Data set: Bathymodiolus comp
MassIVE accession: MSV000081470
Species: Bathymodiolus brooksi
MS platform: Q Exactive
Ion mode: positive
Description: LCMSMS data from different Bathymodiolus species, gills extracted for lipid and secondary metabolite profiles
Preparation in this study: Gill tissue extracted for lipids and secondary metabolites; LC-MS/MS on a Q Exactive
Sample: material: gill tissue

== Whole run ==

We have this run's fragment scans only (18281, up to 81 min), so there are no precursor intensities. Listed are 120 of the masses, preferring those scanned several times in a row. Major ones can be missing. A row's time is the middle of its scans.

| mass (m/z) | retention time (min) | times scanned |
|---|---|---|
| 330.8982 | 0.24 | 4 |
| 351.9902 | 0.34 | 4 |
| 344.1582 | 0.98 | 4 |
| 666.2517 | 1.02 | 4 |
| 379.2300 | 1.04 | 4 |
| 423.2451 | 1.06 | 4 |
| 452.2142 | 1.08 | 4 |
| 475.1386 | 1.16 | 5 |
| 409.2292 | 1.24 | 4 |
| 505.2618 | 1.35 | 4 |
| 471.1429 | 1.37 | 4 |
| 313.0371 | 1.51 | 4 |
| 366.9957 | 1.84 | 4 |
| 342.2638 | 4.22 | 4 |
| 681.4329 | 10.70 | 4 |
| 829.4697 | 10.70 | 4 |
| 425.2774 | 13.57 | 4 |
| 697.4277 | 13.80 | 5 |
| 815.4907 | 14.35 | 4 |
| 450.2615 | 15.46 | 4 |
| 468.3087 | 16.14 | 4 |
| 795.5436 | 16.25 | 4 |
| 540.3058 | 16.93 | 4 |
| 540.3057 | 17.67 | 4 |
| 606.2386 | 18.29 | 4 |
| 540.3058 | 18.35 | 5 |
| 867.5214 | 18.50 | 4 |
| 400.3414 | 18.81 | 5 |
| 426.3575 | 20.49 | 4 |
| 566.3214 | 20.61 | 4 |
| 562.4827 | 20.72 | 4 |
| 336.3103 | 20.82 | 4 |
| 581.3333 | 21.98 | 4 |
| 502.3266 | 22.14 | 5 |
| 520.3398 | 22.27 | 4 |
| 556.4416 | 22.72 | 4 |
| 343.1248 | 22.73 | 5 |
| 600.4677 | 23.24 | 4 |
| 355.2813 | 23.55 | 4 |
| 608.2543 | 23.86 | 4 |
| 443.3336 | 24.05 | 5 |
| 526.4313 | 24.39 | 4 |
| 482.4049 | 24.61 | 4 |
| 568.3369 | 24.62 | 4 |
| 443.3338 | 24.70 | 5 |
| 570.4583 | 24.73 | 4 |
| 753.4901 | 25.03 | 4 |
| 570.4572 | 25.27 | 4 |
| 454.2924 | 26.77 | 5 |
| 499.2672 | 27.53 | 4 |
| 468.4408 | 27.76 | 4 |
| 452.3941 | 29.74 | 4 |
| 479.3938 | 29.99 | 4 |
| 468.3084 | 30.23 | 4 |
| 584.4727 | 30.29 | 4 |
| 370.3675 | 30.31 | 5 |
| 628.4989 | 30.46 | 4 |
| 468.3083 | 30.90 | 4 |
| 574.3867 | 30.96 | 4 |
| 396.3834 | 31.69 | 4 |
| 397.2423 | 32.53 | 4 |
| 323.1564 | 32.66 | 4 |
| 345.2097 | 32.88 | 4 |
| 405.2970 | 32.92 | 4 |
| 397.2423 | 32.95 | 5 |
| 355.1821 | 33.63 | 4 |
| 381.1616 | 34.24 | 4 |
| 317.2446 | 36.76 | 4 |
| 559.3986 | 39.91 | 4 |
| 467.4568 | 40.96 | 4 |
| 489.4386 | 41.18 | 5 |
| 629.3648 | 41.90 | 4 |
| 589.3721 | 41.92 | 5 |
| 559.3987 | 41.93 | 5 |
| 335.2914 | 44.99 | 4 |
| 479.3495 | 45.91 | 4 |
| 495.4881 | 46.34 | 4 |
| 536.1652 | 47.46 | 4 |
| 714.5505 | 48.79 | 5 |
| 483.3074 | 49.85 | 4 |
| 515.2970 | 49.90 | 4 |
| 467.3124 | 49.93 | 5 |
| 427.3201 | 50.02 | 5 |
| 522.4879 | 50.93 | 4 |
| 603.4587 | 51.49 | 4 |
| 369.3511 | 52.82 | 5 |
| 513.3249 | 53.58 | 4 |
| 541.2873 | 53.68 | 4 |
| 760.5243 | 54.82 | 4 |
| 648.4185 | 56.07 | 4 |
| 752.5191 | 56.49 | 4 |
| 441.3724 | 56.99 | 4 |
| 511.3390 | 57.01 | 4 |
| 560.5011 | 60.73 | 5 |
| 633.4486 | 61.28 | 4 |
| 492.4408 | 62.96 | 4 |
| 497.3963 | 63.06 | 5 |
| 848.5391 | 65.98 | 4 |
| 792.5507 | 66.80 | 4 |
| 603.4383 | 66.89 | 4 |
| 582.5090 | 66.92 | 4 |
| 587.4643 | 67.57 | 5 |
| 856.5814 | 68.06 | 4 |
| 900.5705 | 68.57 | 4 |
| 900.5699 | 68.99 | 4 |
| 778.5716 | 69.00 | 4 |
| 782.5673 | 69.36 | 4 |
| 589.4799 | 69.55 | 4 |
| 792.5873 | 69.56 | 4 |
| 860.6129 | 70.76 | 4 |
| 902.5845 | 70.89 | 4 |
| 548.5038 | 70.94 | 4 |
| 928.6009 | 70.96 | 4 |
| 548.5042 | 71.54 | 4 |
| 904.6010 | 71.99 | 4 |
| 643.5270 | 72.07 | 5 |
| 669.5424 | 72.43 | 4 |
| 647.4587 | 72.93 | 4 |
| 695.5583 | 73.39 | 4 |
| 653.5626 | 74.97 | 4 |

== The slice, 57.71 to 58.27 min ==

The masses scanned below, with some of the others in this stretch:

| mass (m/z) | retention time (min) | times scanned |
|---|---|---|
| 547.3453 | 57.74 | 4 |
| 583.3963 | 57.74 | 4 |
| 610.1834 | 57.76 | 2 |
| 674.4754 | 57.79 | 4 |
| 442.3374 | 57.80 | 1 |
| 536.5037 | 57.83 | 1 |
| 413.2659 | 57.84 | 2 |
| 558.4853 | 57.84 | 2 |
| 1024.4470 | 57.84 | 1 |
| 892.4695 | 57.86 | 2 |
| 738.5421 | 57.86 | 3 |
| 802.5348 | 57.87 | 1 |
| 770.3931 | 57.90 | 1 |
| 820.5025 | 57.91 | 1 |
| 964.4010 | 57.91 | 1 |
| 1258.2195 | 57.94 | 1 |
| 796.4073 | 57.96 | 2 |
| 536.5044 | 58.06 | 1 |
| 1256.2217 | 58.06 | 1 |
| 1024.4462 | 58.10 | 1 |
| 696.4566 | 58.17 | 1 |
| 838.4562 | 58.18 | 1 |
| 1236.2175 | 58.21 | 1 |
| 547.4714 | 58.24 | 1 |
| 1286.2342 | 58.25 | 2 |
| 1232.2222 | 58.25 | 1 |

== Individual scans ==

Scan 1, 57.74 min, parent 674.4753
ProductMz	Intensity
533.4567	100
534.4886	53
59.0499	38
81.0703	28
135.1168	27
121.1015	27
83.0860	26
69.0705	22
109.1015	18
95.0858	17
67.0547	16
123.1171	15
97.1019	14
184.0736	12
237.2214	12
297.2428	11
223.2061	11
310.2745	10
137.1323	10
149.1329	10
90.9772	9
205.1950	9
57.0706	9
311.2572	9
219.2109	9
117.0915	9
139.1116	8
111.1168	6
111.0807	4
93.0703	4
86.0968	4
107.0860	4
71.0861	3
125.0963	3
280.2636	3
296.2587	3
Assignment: Composition C36H69NO8P+; not identified further. (p = 0.99). Likely class: Glycerophospholipids.
Annotated peaks: 534.4886 C34H64NO3+ (loss of C2H5O5P) | 533.4567 C34H61O4+ (loss of C2H8NO4P) | 310.2745 C19H36NO2+ | 297.2428 C18H33O3+ | 237.2214 C16H29O+ | 223.2061 C15H27O+ | 219.2109 C16H27+ | 205.1950 C15H25+ | 184.0736 C5H15NO4P+ | 149.1329 C11H17+ | 139.1116 C9H15O+ | 137.1323 C10H17+ | 135.1168 C10H15+ | 123.1171 C9H15+ | 121.1015 C9H13+ | 117.0915 C6H13O2+ | 111.1168 C8H15+ | 111.0807 C7H11O+ | 109.1015 C8H13+ | 97.1019 C7H13+ | 95.0858 C7H11+ | 93.0703 C7H9+ | 86.0968 C5H12N+ | 83.0860 C6H11+ | 81.0703 C6H9+ | 69.0705 C5H9+ | 67.0547 C5H7+ | 59.0499 C3H7O+ | 57.0706 C4H9+

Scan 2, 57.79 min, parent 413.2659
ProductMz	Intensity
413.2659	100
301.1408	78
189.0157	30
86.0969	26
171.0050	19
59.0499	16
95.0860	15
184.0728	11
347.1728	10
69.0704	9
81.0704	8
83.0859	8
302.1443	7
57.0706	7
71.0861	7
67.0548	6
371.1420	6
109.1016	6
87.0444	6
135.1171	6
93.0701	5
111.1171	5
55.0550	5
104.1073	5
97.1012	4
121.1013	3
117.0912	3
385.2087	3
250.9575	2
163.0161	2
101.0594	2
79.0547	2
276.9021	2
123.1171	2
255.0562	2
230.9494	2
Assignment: By mass alone: 135.1171 C10H15+, 111.1171 C8H15+, 109.1016 C8H13+, 104.1073 C5H14NO+, 97.1012 C7H13+, 95.0860 C7H11+, 93.0701 C7H9+, 87.0444 C4H7O2+, 86.0969 C5H12N+, 83.0859 C6H11+, 81.0704 C6H9+, 71.0861 C5H11+, 69.0704 C5H9+, 67.0548 C5H7+. No confident formula. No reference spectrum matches.

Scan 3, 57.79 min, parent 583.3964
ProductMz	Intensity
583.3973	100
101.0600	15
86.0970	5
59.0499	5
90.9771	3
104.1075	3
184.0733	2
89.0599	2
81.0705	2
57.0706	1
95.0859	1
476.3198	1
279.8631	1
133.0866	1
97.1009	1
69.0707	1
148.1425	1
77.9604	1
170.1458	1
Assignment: By mass alone: 133.0866 C6H13O3+, 104.1075 C5H14NO+, 101.0600 C5H9O2+, 97.1009 C7H13+, 95.0859 C7H11+, 89.0599 C4H9O2+, 86.0970 C5H12N+, 81.0705 C6H9+. No confident formula. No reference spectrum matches.

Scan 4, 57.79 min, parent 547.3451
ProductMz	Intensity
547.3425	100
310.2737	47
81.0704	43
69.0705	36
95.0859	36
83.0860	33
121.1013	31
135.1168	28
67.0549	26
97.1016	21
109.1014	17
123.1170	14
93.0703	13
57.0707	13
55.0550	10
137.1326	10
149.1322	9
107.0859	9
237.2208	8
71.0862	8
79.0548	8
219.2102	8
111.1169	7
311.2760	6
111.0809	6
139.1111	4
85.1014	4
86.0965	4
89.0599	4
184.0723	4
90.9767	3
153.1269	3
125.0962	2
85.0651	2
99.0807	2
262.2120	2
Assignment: By mass alone: 137.1326 C10H17+, 135.1168 C10H15+, 125.0962 C8H13O+, 123.1170 C9H15+, 121.1013 C9H13+, 111.1169 C8H15+, 111.0809 C7H11O+, 109.1014 C8H13+, 107.0859 C8H11+, 97.1016 C7H13+, 95.0859 C7H11+, 93.0703 C7H9+, 89.0599 C4H9O2+, 86.0965 C5H12N+, 85.1014 C6H13+, 85.0651 C5H9O+, 83.0860 C6H11+, 81.0704 C6H9+, 79.0548 C6H7+, 71.0862 C5H11+, 69.0705 C5H9+, 67.0549 C5H7+. No confident formula. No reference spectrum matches.

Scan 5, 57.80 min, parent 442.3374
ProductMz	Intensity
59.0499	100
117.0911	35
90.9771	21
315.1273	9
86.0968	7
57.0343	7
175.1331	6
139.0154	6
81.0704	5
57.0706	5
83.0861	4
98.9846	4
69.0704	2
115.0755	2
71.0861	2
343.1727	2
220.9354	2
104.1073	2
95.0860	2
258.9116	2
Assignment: PPG (7), CC(O)COC(C)COC(C)COC(C)COC(C)COC(C)COC(C)CO or a close isomer (C21H44O8, [M+NH4]+). (p = 0.91).
Annotated peaks: 175.1331 C9H19O3+ | 117.0911 C6H13O2+ | 83.0861 C6H11+ | 81.0704 C6H9+ | 59.0499 C3H7O+ | 57.0706 C4H9+ | 57.0343 C3H5O+
Ranked candidates for C21H44O8 [M+NH4]+: PPG (7), CC(O)COC(C)COC(C)COC(C)COC(C)COC(C)COC(C)CO 33% | CC(O)COCC(C)OCC(C)OCC(C)OCC(C)OCC(C)OCC(C)O 6% | something else 61%

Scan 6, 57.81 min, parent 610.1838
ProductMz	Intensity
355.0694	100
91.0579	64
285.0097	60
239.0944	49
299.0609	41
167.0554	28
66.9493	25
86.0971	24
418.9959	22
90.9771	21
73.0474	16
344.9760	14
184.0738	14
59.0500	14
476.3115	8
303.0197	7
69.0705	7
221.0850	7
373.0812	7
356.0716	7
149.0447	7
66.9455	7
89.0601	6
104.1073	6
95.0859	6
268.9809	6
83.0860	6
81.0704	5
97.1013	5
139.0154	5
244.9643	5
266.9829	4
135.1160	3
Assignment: Likely siloxane background ion. (p = 0.95)

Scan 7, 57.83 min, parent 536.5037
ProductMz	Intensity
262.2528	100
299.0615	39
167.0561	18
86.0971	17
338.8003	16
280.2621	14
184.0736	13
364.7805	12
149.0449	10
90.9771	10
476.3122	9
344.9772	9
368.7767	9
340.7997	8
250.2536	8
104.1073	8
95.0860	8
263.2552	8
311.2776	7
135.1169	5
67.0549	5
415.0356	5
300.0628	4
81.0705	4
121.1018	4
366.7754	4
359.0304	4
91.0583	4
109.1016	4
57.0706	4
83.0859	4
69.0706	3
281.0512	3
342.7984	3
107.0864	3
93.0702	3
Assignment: Ion C34H66NO3+, likely [M+H]+ of C34H65NO3; structure open. (p = 0.96).
Annotated peaks: 262.2528 C18H32N+ | 250.2536 C17H32N+ | 135.1169 C10H15+ | 121.1018 C9H13+ | 104.1073 C5H14NO+ | 95.0860 C7H11+ | 86.0971 C5H12N+ | 81.0705 C6H9+ | 67.0549 C5H7+

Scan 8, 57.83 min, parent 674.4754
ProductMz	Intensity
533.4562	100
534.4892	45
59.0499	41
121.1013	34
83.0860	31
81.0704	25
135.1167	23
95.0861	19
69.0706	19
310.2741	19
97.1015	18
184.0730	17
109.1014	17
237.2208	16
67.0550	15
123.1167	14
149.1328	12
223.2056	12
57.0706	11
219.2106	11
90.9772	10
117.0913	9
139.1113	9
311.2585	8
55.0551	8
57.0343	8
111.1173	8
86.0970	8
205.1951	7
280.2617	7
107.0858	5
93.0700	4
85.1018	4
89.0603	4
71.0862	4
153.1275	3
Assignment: Composition C36H69NO8P+; not identified further. (p = 0.99). Likely class: Glycerophospholipids.
Annotated peaks: 534.4892 C34H64NO3+ (loss of C2H5O5P) | 533.4562 C34H61O4+ (loss of C2H8NO4P) | 311.2585 C19H35O3+ | 310.2741 C19H36NO2+ | 223.2056 C15H27O+ | 219.2106 C16H27+ | 205.1951 C15H25+ | 184.0730 C5H15NO4P+ | 149.1328 C11H17+ | 139.1113 C9H15O+ | 135.1167 C10H15+ | 123.1167 C9H15+ | 121.1013 C9H13+ | 117.0913 C6H13O2+ | 111.1173 C8H15+ | 109.1014 C8H13+ | 107.0858 C8H11+ | 97.1015 C7H13+ | 95.0861 C7H11+ | 93.0700 C7H9+ | 86.0970 C5H12N+ | 85.1018 C6H13+ | 83.0860 C6H11+ | 81.0704 C6H9+ | 69.0706 C5H9+ | 67.0550 C5H7+ | 59.0499 C3H7O+ | 57.0706 C4H9+ | 57.0343 C3H5O+ | 55.0551 C4H7+

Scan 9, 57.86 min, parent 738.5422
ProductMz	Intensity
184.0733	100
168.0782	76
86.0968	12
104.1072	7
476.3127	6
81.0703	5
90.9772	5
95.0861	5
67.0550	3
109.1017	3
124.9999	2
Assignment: Level 3: PC O-34:5 | C42H76NO7P | [M+H]+. Sum composition; the individual chains are not resolved.
Annotated peaks: 184.0733 C5H15NO4P+ | 168.0782 C5H15NO3P+ | 104.1072 C5H14NO+ | 95.0861 C7H11+ | 86.0968 C5H12N+ | 81.0703 C6H9+

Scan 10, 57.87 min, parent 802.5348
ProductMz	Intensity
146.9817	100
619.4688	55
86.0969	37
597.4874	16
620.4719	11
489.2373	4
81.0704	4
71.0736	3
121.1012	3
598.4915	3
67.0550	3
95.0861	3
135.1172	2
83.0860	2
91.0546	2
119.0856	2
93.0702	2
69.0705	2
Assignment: Tentative composition C44H78NNaO8P+. (p = 0.78). Likely class: Glycerophospholipids.
Annotated peaks: 619.4688 C32H69NaO7P+ (loss of C12H9NO) | 146.9817 C2H5NaO4P+ | 86.0969 C5H12N+

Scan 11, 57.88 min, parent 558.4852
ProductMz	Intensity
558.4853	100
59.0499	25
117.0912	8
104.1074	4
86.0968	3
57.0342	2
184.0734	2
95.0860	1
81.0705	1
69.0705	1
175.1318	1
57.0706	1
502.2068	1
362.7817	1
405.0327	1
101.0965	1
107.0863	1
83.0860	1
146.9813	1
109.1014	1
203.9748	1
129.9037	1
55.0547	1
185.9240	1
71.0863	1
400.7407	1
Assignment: Probably Cer 34:2;O2, C34H65NO3, as [M+Na]+. This ion alone may not settle the call. (p = 0.87).
Annotated peaks: 558.4853 precursor | 117.0912 C6H13O2+ | 104.1074 C5H14NO+ | 95.0860 C7H11+ | 86.0968 C5H12N+ | 81.0705 C6H9+ | 69.0705 C5H9+ | 59.0499 C3H7O+ | 57.0342 C3H5O+

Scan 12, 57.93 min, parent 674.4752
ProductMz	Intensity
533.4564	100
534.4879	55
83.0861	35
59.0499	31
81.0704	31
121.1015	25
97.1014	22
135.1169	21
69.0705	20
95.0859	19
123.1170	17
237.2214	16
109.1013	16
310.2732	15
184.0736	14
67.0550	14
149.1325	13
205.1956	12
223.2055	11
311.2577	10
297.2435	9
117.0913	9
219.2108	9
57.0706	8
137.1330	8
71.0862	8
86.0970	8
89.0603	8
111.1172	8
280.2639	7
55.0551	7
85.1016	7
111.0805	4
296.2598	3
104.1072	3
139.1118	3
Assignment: Composition C36H69NO8P+; not identified further. (p = 0.99). Likely class: Glycerophospholipids.
Annotated peaks: 534.4879 C34H64NO3+ (loss of C2H5O5P) | 533.4564 C34H61O4+ (loss of C2H8NO4P) | 297.2435 C18H33O3+ | 280.2639 C18H34NO+ | 237.2214 C16H29O+ | 223.2055 C15H27O+ | 219.2108 C16H27+ | 205.1956 C15H25+ | 184.0736 C5H15NO4P+ | 149.1325 C11H17+ | 137.1330 C10H17+ | 135.1169 C10H15+ | 123.1170 C9H15+ | 121.1015 C9H13+ | 117.0913 C6H13O2+ | 111.1172 C8H15+ | 109.1013 C8H13+ | 97.1014 C7H13+ | 95.0859 C7H11+ | 86.0970 C5H12N+ | 85.1016 C6H13+ | 83.0861 C6H11+ | 81.0704 C6H9+ | 71.0862 C5H11+ | 69.0705 C5H9+ | 67.0550 C5H7+ | 59.0499 C3H7O+ | 57.0706 C4H9+ | 55.0551 C4H7+

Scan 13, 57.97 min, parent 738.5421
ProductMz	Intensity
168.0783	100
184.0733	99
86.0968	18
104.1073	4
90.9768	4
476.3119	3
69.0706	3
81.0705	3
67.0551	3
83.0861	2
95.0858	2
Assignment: Level 3: PC O-34:5 | C42H76NO7P | [M+H]+.
Annotated peaks: 184.0733 C5H15NO4P+ | 168.0783 C5H15NO3P+ | 86.0968 C5H12N+

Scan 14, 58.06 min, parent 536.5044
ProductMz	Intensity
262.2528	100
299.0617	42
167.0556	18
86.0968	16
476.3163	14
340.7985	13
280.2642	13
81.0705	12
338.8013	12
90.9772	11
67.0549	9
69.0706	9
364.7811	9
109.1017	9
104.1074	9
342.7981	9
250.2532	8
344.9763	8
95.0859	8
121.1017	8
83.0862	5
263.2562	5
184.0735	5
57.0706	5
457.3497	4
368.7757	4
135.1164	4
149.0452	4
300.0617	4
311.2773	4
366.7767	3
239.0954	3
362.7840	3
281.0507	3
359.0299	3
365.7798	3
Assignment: Ion C34H66NO3+, likely [M+H]+ of C34H65NO3; structure open. (p = 0.96).
Annotated peaks: 280.2642 C18H34NO+ | 262.2528 C18H32N+ | 250.2532 C17H32N+ | 135.1164 C10H15+ | 121.1017 C9H13+ | 109.1017 C8H13+ | 104.1074 C5H14NO+ | 95.0859 C7H11+ | 86.0968 C5H12N+ | 83.0862 C6H11+ | 81.0705 C6H9+ | 69.0706 C5H9+ | 67.0549 C5H7+ | 57.0706 C4H9+

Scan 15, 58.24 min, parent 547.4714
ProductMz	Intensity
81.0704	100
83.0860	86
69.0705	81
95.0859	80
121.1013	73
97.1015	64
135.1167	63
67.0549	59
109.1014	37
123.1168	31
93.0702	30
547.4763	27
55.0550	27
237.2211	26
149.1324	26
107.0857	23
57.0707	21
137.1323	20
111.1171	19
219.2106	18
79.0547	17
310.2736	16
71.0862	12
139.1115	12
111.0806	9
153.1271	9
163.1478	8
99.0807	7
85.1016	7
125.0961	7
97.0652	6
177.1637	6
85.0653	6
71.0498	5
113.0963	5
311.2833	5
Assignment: Composition C35H63O4+; not identified further. (p = 0.99). Likely class: Glycerolipids.
Annotated peaks: 547.4763 precursor | 237.2211 C16H29O+ | 219.2106 C16H27+ | 177.1637 C13H21+ | 163.1478 C12H19+ | 153.1271 C10H17O+ | 149.1324 C11H17+ | 139.1115 C9H15O+ | 137.1323 C10H17+ | 135.1167 C10H15+ | 125.0961 C8H13O+ | 123.1168 C9H15+ | 121.1013 C9H13+ | 113.0963 C7H13O+ | 111.1171 C8H15+ | 111.0806 C7H11O+ | 109.1014 C8H13+ | 107.0857 C8H11+ | 99.0807 C6H11O+ | 97.1015 C7H13+ | 97.0652 C6H9O+ | 95.0859 C7H11+ | 93.0702 C7H9+ | 85.1016 C6H13+ | 85.0653 C5H9O+ | 83.0860 C6H11+ | 81.0704 C6H9+ | 79.0547 C6H7+ | 71.0862 C5H11+ | 71.0498 C4H7O+ | 69.0705 C5H9+ | 67.0549 C5H7+ | 57.0707 C4H9+ | 55.0550 C4H7+

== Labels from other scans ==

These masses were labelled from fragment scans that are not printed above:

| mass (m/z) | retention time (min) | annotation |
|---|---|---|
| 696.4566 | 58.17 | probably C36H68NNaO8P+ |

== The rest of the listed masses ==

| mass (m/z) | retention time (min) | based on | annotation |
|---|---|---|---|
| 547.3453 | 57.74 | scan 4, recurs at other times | no label (perhaps background, or a peak's tail) |
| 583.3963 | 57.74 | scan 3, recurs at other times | no label (perhaps background, or a peak's tail) |
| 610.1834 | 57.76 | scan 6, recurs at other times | probably a siloxane background ion (perhaps background, or a peak's tail) |
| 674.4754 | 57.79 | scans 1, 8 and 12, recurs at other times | C36H69NO8P+ (perhaps background, or a peak's tail) |
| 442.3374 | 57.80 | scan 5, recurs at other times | PPG (7) or an isomer, C21H44O8 [M+NH4]+, usually a lab contaminant (perhaps background, or a peak's tail) |
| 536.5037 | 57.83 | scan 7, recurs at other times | probably C34H65NO3 [M+H]+ (perhaps background, or a peak's tail) |
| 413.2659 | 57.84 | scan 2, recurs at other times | no label (perhaps background, or a peak's tail) |
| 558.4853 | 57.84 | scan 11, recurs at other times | likely Cer 34:2;O2, C34H65NO3 [M+Na]+ (perhaps background, or a peak's tail) |
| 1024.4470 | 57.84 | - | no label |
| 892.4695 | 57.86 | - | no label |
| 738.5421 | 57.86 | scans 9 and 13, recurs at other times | PC O-34:5, C42H76NO7P [M+H]+ (perhaps background, or a peak's tail) |
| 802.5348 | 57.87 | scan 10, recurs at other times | tentatively C44H78NNaO8P+ (perhaps background, or a peak's tail) |
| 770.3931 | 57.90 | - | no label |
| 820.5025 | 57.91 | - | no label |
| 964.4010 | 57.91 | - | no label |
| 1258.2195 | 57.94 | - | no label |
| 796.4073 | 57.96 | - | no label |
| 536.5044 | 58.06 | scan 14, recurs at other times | probably C34H65NO3 [M+H]+ (perhaps background, or a peak's tail) |
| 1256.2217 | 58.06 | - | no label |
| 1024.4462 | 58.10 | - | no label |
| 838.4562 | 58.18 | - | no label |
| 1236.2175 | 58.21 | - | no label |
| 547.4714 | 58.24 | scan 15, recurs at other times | C35H63O4+ (perhaps background, or a peak's tail) |
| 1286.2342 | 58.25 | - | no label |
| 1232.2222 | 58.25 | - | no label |